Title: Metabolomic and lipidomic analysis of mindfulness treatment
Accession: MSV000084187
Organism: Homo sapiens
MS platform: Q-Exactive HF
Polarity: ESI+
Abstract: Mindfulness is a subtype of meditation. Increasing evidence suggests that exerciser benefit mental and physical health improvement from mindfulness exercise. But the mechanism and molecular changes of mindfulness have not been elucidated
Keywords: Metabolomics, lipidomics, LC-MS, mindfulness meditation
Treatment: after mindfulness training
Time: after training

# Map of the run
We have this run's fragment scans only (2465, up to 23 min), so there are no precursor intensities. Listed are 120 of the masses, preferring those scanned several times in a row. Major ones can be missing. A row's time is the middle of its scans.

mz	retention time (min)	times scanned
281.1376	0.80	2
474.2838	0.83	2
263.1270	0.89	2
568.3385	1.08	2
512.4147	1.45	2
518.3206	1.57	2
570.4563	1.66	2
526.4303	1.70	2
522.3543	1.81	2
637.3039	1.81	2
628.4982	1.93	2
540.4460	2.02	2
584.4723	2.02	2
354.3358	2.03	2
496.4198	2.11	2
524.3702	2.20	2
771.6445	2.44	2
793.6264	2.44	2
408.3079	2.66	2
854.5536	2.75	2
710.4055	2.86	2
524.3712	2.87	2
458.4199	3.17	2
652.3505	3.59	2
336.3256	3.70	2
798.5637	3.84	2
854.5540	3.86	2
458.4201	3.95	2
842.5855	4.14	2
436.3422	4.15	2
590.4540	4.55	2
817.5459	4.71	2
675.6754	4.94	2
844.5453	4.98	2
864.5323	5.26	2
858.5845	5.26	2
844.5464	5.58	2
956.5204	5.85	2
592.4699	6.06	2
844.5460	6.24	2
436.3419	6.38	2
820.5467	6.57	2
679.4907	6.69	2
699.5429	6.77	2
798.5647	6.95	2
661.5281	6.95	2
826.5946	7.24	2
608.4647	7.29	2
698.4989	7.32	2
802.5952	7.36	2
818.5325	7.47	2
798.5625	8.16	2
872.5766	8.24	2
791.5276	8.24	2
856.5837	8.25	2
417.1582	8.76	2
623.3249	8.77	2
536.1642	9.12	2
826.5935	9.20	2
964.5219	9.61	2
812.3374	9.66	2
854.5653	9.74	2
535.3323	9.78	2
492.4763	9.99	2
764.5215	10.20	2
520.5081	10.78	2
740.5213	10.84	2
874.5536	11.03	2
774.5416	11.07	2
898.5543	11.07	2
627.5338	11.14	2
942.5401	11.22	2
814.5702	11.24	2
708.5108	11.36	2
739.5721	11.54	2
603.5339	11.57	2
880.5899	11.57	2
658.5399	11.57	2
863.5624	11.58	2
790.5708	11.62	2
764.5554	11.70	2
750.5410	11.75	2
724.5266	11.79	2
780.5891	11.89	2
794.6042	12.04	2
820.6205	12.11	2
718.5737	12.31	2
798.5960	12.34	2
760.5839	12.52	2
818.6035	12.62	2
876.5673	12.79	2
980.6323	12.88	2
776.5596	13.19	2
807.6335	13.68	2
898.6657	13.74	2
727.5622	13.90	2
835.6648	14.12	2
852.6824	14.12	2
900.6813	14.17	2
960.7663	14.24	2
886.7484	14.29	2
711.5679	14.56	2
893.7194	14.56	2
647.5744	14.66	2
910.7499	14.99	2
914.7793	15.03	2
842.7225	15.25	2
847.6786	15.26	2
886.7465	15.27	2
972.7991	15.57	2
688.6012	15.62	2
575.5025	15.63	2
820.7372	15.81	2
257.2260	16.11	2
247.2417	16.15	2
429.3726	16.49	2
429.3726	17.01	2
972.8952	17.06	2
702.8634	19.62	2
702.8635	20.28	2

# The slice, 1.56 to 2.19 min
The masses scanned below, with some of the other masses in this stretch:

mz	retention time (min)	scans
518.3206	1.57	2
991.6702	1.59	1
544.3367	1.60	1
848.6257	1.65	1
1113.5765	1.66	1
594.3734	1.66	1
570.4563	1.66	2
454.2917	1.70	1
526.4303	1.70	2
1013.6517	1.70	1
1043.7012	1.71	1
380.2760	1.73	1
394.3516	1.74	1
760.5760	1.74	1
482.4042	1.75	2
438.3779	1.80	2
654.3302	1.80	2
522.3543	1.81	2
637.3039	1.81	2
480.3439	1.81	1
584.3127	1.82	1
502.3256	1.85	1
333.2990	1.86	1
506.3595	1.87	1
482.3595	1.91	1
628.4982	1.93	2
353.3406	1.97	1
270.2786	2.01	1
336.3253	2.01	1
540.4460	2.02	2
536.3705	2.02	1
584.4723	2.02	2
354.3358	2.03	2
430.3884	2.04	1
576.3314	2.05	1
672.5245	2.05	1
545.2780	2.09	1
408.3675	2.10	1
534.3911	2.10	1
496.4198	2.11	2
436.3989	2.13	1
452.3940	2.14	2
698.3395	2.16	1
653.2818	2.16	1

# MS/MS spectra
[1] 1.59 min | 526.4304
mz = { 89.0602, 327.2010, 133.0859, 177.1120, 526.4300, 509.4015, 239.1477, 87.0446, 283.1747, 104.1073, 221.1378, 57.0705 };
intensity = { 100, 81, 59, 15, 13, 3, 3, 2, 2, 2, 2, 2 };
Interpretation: Likely formula C27H56O8 ([M+NH4]+, ion C27H60NO8+). Estimated probability 0.99. Class: Organooxygen compounds.
Peaks:
- m/z 526.4300 precursor
- m/z 327.2010 C14H31O8+
Structure candidates for C27H56O8 [M+NH4]+, most likely first:
- CCCCCCCCCCCCCOCCOCCOCCOCCOCCOCCOCCO, p=19%
- CCCCCCCCCCCC(C)OCCOCCOCCOCCOCCOCCOCCO (in silico), p=10%
- none of these, p=71%

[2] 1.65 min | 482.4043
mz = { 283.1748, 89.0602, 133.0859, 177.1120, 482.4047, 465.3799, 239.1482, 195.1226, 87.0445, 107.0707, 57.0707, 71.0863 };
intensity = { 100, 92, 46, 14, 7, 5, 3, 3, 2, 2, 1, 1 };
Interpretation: Likely formula C25H52O7 ([M+NH4]+, ion C25H56NO7+). Estimated probability 0.92. Class: Organooxygen compounds.
Peaks:
- m/z 482.4047 precursor
- m/z 465.3799 C25H53O7+
- m/z 283.1748 C12H27O7+
Structure candidates for C25H52O7 [M+NH4]+, most likely first:
- CCCCCCCCCCCCCOCCOCCOCCOCCOCCOCCO, p=28%
- CCCCCCCCCCCC(C)OCCOCCOCCOCCOCCOCCO (in silico), p=6%
- none of these, p=66%

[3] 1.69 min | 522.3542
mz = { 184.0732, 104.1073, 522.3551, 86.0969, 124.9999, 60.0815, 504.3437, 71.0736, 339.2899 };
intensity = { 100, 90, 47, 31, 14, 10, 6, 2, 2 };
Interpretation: lysophosphatidylcholine; LPC 18:1; C26H52NO7P; [M+H]+. The chain is known only by its carbons and double bonds.
Peaks:
- m/z 522.3551 precursor
- m/z 184.0732 C5H15NO4P+
- m/z 124.9999 C2H6O4P+
- m/z 104.1073 C5H14NO+
- m/z 86.0969 C5H12N+
- m/z 60.0815 C3H10N+

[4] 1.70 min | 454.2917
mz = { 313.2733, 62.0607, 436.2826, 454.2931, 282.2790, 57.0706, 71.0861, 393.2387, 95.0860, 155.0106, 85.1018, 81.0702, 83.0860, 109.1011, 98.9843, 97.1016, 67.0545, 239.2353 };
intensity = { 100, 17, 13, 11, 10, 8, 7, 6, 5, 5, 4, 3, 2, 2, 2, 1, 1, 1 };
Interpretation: Lipid: LPE 16:0 (C21H44NO7P, [M+H]+).
Peaks:
- m/z 454.2931 precursor
- m/z 436.2826 C21H43NO6P+
- m/z 313.2733 C19H37O3+
- m/z 282.2790 C18H36NO+
- m/z 155.0106 C3H8O5P+
- m/z 95.0860 C7H11+
- m/z 85.1018 C6H13+
- m/z 71.0861 C5H11+
- m/z 62.0607 C2H8NO+
- m/z 57.0706 C4H9+

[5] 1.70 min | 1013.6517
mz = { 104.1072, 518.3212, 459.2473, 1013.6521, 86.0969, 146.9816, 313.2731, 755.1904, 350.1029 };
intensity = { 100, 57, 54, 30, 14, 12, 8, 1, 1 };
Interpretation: The ion is C48H100N2NaO14P2+. Estimated probability 0.99. Class: Glycerophospholipids.
Peaks:
- m/z 1013.6521 precursor
- m/z 146.9816 C2H5NaO4P+
- m/z 104.1072 C5H14NO+
- m/z 86.0969 C5H12N+

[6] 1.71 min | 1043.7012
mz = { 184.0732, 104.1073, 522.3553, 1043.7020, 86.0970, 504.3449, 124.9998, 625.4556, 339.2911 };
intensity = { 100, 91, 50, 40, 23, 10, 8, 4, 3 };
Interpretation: The ion is C52H105N2O14P2+. Estimated probability 0.99. Class: Glycerophospholipids.
Peaks:
- m/z 1043.7020 precursor
- m/z 504.3449 C26H51NO6P+
- m/z 184.0732 C5H15NO4P+
- m/z 124.9998 C2H6O4P+
- m/z 104.1073 C5H14NO+
- m/z 86.0970 C5H12N+

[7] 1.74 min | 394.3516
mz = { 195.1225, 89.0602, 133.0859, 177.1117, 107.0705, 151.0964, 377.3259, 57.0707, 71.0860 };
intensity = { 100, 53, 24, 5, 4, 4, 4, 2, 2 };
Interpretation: Likely formula C21H44O5 ([M+NH4]+, ion C21H48NO5+). Estimated probability 0.98. Class: Organooxygen compounds.
Peaks:
- m/z 377.3259 C21H45O5+
- m/z 195.1225 C8H19O5+
- m/z 151.0964 C6H15O4+
- m/z 107.0705 C4H11O3+
Structure candidates for C21H44O5 [M+NH4]+, most likely first:
- 2-[2-[2-(2-tridecoxyethoxy)ethoxy]ethoxy]ethanol, CCCCCCCCCCCCCOCCOCCOCCOCCO, p=13%
- 2-[2-[2-(2-tridecan-7-yloxyethoxy)ethoxy]ethoxy]ethanol, CCCCCCC(CCCCCC)OCCOCCOCCOCCO, p=6%
- CCCCCCCCCCCC(C)OCCOCCOCCOCCO (in silico), p=4%
- none of these, p=77%

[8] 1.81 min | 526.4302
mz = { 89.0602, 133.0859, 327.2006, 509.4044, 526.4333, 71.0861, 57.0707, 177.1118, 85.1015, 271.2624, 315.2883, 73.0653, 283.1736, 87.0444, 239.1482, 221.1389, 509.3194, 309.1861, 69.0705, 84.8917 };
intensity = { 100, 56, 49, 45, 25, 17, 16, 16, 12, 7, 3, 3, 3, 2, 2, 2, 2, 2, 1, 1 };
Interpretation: Likely formula C27H56O8 ([M+NH4]+, ion C27H60NO8+). Estimated probability 0.95. Class: Organooxygen compounds.
Peaks:
- m/z 526.4333 precursor
- m/z 509.4044 C27H57O8+
- m/z 85.1015 C6H13+
- m/z 71.0861 C5H11+
- m/z 57.0707 C4H9+
Structure candidates for C27H56O8 [M+NH4]+, most likely first:
- CCCCCCCCCCCCCOCCOCCOCCOCCOCCOCCOCCO, p=19%
- CCCCCCCCCCCC(C)OCCOCCOCCOCCOCCOCCOCCO (in silico), p=10%
- none of these, p=71%

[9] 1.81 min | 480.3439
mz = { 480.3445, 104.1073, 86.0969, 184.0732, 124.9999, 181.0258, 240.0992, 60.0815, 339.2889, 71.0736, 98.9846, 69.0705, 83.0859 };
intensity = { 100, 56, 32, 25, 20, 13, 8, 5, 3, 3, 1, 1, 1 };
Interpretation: The ion is C24H51NO6P+. Estimated probability 1.00. Class: Glycerophospholipids.
Peaks:
- m/z 480.3445 precursor
- m/z 339.2889 C21H39O3+
- m/z 240.0992 C8H19NO5P+
- m/z 184.0732 C5H15NO4P+
- m/z 181.0258 C5H10O5P+
- m/z 124.9999 C2H6O4P+
- m/z 104.1073 C5H14NO+
- m/z 86.0969 C5H12N+
- m/z 60.0815 C3H10N+

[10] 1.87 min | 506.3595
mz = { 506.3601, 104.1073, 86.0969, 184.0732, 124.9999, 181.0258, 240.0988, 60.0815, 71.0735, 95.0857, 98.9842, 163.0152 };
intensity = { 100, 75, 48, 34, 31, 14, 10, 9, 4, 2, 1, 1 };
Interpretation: Likely formula C26H52NO6P ([M+H]+, ion C26H53NO6P+). Estimated probability 0.94. Class: Glycerophospholipids.
Peaks:
- m/z 506.3601 precursor
- m/z 184.0732 C5H15NO4P+
- m/z 181.0258 C5H10O5P+
- m/z 124.9999 C2H6O4P+
- m/z 104.1073 C5H14NO+
- m/z 86.0969 C5H12N+
- m/z 60.0815 C3H10N+

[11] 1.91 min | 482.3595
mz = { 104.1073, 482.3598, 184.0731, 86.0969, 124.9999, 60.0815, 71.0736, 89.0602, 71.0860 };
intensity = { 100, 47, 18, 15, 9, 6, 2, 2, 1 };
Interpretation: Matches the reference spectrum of LPC O-16:0: C24H52NO6P, ion [M+H]+. Branching and the place of the chain on the backbone are not determined. Compound class: ether lysophosphatidylcholine.
Peaks:
- m/z 482.3598 precursor
- m/z 184.0731 C5H15NO4P+
- m/z 124.9999 C2H6O4P+
- m/z 104.1073 C5H14NO+
- m/z 86.0969 C5H12N+
- m/z 71.0860 C5H11+
- m/z 60.0815 C3H10N+

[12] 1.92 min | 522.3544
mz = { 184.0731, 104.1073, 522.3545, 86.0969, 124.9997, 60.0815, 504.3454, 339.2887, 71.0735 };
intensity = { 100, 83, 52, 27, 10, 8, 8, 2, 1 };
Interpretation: Fragments are those of a lysophosphatidylcholine. Mass fits LPC 18:1, C26H52NO7P, as [M+H]+.
Peaks:
- m/z 522.3545 precursor
- m/z 504.3454 C26H51NO6P+
- m/z 184.0731 C5H15NO4P+
- m/z 124.9997 C2H6O4P+
- m/z 104.1073 C5H14NO+
- m/z 86.0969 C5H12N+
- m/z 60.0815 C3H10N+

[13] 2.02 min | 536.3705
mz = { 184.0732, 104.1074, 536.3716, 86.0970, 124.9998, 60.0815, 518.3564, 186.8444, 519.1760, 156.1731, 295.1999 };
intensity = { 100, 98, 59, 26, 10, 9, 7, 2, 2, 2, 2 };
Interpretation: [M+H]+ of LPC 19:1, C27H54NO7P (rule-based lipid annotation). Double-bond position and branching are not determined.
Peaks:
- m/z 536.3716 precursor
- m/z 184.0732 C5H15NO4P+
- m/z 124.9998 C2H6O4P+
- m/z 104.1074 C5H14NO+
- m/z 86.0970 C5H12N+
- m/z 60.0815 C3H10N+

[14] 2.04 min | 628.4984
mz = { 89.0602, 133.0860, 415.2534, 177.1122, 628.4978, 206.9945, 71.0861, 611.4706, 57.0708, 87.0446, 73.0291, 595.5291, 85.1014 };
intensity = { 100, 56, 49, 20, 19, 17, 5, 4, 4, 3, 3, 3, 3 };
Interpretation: Likely formula C32H66O10 ([M+NH4]+, ion C32H70NO10+). Estimated probability 0.93. Class: Organooxygen compounds.
Peaks:
- m/z 628.4978 precursor
- m/z 415.2534 C18H39O10+
- m/z 177.1122 C8H17O4+
- m/z 133.0860 C6H13O3+
- m/z 89.0602 C4H9O2+
- m/z 71.0861 C5H11+
Structure candidates for C32H66O10 [M+NH4]+, most likely first:
- CCCCCCCCCCCCCCOCCOCCOCCOCCOCCOCCOCCOCCOCCO, p=50%
- none of these, p=50%

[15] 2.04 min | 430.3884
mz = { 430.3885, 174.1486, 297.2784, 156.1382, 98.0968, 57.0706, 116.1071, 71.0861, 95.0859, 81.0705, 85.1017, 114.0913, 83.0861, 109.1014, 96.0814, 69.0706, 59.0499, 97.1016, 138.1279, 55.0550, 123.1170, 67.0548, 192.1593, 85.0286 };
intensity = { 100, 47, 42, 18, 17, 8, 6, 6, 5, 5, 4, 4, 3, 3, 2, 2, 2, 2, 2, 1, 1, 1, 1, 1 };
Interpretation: The ion is C25H52NO4+. Estimated probability 1.00. Class: Fatty Acyls.
Peaks:
- m/z 430.3885 precursor
- m/z 297.2784 C19H37O2+
- m/z 174.1486 C9H20NO2+
- m/z 156.1382 C9H18NO+
- m/z 116.1071 C6H14NO+
- m/z 114.0913 C6H12NO+
- m/z 109.1014 C8H13+
- m/z 98.0968 C6H12N+
- m/z 97.1016 C7H13+
- m/z 96.0814 C6H10N+
- m/z 95.0859 C7H11+
- m/z 85.1017 C6H13+
- m/z 83.0861 C6H11+
- m/z 81.0705 C6H9+
- m/z 71.0861 C5H11+
- m/z 69.0706 C5H9+
- m/z 59.0499 C3H7O+
- m/z 57.0706 C4H9+

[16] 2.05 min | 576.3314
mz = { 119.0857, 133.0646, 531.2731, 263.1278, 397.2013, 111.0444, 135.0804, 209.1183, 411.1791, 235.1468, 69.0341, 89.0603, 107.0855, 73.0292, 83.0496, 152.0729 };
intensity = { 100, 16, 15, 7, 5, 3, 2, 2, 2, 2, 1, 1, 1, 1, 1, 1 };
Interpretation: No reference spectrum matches. Candidate ion formulas, none certain: C28H51NO9P+, score 0.18. Fragments with one fitting formula: 119.0857 C9H11+.

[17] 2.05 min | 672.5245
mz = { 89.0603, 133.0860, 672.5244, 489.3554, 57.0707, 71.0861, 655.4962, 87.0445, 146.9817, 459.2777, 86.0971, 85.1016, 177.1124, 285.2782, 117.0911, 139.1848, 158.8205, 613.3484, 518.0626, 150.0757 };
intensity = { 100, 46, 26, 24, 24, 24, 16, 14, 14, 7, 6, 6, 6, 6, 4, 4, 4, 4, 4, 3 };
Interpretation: Tentatively CCCCCCCCCCCCCCOCCOCCOCCOCCOCCOCCOCCOCCOCCOCCO or a related isomer (C34H70O11, [M+NH4]+). Estimated probability 0.57. Class: Organooxygen compounds.
Peaks:
- m/z 672.5244 precursor
- m/z 177.1124 C8H17O4+
- m/z 133.0860 C6H13O3+
- m/z 117.0911 C6H13O2+
- m/z 89.0603 C4H9O2+
- m/z 87.0445 C4H7O2+
- m/z 85.1016 C6H13+
- m/z 71.0861 C5H11+
- m/z 57.0707 C4H9+

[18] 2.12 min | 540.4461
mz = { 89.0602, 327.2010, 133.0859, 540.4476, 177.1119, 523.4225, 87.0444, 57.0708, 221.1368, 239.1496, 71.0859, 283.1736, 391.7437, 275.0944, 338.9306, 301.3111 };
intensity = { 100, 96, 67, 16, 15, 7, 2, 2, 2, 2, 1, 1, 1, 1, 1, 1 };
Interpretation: Tentatively CCCCCCCCCCCCCCOCCOCCOCCOCCOCCOCCOCCO or a related isomer (C28H58O8, [M+NH4]+). Estimated probability 0.61. Class: Organooxygen compounds.
Peaks:
- m/z 540.4476 precursor
- m/z 523.4225 C28H59O8+
- m/z 327.2010 C14H31O8+

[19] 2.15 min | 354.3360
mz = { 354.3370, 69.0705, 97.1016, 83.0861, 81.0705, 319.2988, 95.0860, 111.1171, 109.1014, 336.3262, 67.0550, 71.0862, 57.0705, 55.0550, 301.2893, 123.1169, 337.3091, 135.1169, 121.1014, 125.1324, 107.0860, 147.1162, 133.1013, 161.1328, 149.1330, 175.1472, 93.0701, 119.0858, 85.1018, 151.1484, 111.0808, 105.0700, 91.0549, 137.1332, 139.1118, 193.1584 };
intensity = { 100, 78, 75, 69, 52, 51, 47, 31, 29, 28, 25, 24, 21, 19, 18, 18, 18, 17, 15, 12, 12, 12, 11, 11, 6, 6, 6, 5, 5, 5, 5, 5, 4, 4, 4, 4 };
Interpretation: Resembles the [M+H]+ spectrum of FA 22:1 amide (m/z 338.3417); the precursor differs by +O. So [M+H]+ of C22H43NO2. Suggests an extra oxygen (hydroxylated or oxidized form). The scaffold is a hypothesis.
Peaks:
- m/z 354.3370 precursor
- m/z 193.1584 C13H21O+
- m/z 149.1330 C11H17+
- m/z 139.1118 C9H15O+
- m/z 137.1332 C10H17+
- m/z 135.1169 C10H15+
- m/z 125.1324 C9H17+
- m/z 123.1169 C9H15+
- m/z 121.1014 C9H13+
- m/z 111.1171 C8H15+
- m/z 111.0808 C7H11O+
- m/z 109.1014 C8H13+
- m/z 107.0860 C8H11+
- m/z 97.1016 C7H13+
- m/z 95.0860 C7H11+
- m/z 93.0701 C7H9+
- m/z 85.1018 C6H13+
- m/z 83.0861 C6H11+
- m/z 81.0705 C6H9+
- m/z 71.0862 C5H11+
- m/z 69.0705 C5H9+
- m/z 67.0550 C5H7+
- m/z 57.0705 C4H9+
- m/z 55.0550 C4H7+

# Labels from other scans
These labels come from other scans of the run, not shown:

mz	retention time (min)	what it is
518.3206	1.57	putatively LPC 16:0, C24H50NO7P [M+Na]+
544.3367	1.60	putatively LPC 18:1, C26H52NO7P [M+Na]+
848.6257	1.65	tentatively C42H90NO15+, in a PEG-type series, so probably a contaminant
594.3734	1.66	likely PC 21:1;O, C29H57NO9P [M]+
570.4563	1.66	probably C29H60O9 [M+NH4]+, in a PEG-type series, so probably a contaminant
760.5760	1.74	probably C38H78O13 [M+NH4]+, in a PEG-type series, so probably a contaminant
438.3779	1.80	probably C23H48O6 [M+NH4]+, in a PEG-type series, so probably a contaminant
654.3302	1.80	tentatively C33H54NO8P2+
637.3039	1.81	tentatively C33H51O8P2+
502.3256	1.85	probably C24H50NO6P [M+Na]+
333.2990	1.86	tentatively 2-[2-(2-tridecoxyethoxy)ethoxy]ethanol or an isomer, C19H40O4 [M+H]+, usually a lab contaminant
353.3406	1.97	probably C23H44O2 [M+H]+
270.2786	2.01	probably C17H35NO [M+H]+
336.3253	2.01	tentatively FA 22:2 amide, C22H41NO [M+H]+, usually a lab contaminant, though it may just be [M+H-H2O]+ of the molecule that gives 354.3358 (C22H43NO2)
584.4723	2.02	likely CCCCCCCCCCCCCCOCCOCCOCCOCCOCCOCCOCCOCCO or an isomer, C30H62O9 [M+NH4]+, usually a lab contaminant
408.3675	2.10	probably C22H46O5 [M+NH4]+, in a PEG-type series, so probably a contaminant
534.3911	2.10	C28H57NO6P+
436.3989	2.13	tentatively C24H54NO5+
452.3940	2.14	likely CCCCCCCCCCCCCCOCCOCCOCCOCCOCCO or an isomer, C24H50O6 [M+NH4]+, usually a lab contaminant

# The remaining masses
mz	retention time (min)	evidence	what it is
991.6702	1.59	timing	probably [2M+H]+ of the molecule that gives 518.3206 (putatively LPC 16:0)
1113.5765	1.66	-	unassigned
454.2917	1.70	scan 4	LPE 16:0, C21H44NO7P [M+H]+
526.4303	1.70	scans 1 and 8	probably C27H56O8 [M+NH4]+, in a PEG-type series, so probably a contaminant
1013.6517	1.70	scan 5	C48H100N2NaO14P2+
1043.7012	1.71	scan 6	C52H105N2O14P2+
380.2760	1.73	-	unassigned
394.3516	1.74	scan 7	probably C21H44O5 [M+NH4]+, in a PEG-type series, so probably a contaminant
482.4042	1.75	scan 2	probably C25H52O7 [M+NH4]+, in a PEG-type series, so probably a contaminant
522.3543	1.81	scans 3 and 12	LPC 18:1, C26H52NO7P [M+H]+
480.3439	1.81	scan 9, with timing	probably [M+H]+ of the molecule that gives 502.3256 (C24H50NO6P)
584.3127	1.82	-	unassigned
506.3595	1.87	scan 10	probably C26H52NO6P [M+H]+
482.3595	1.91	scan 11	putatively LPC O-16:0, C24H52NO6P [M+H]+
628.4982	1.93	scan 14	probably C32H66O10 [M+NH4]+, in a PEG-type series, so probably a contaminant
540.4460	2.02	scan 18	tentatively CCCCCCCCCCCCCCOCCOCCOCCOCCOCCOCCOCCO or an isomer, C28H58O8 [M+NH4]+, usually a lab contaminant
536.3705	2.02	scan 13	LPC 19:1, C27H54NO7P [M+H]+
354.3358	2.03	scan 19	probably C22H43NO2 [M+H]+
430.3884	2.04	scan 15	C25H52NO4+
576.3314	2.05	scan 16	unassigned
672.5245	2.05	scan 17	tentatively CCCCCCCCCCCCCCOCCOCCOCCOCCOCCOCCOCCOCCOCCOCCO or an isomer, C34H70O11 [M+NH4]+, usually a lab contaminant
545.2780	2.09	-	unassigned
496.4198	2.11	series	likely a PEG-type polymer or detergent, one of a series with steps of C2H4O
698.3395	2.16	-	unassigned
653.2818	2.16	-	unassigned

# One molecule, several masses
- At 1.57 min, 2 masses probably come from one molecule, putatively LPC 16:0 (C24H50NO7P): 518.3206 [M+Na]+ and 991.6702 [2M+H]+.
- At 1.85 min, 2 masses probably come from one molecule, C24H50NO6P: 502.3256 [M+Na]+ and 480.3439 [M+H]+.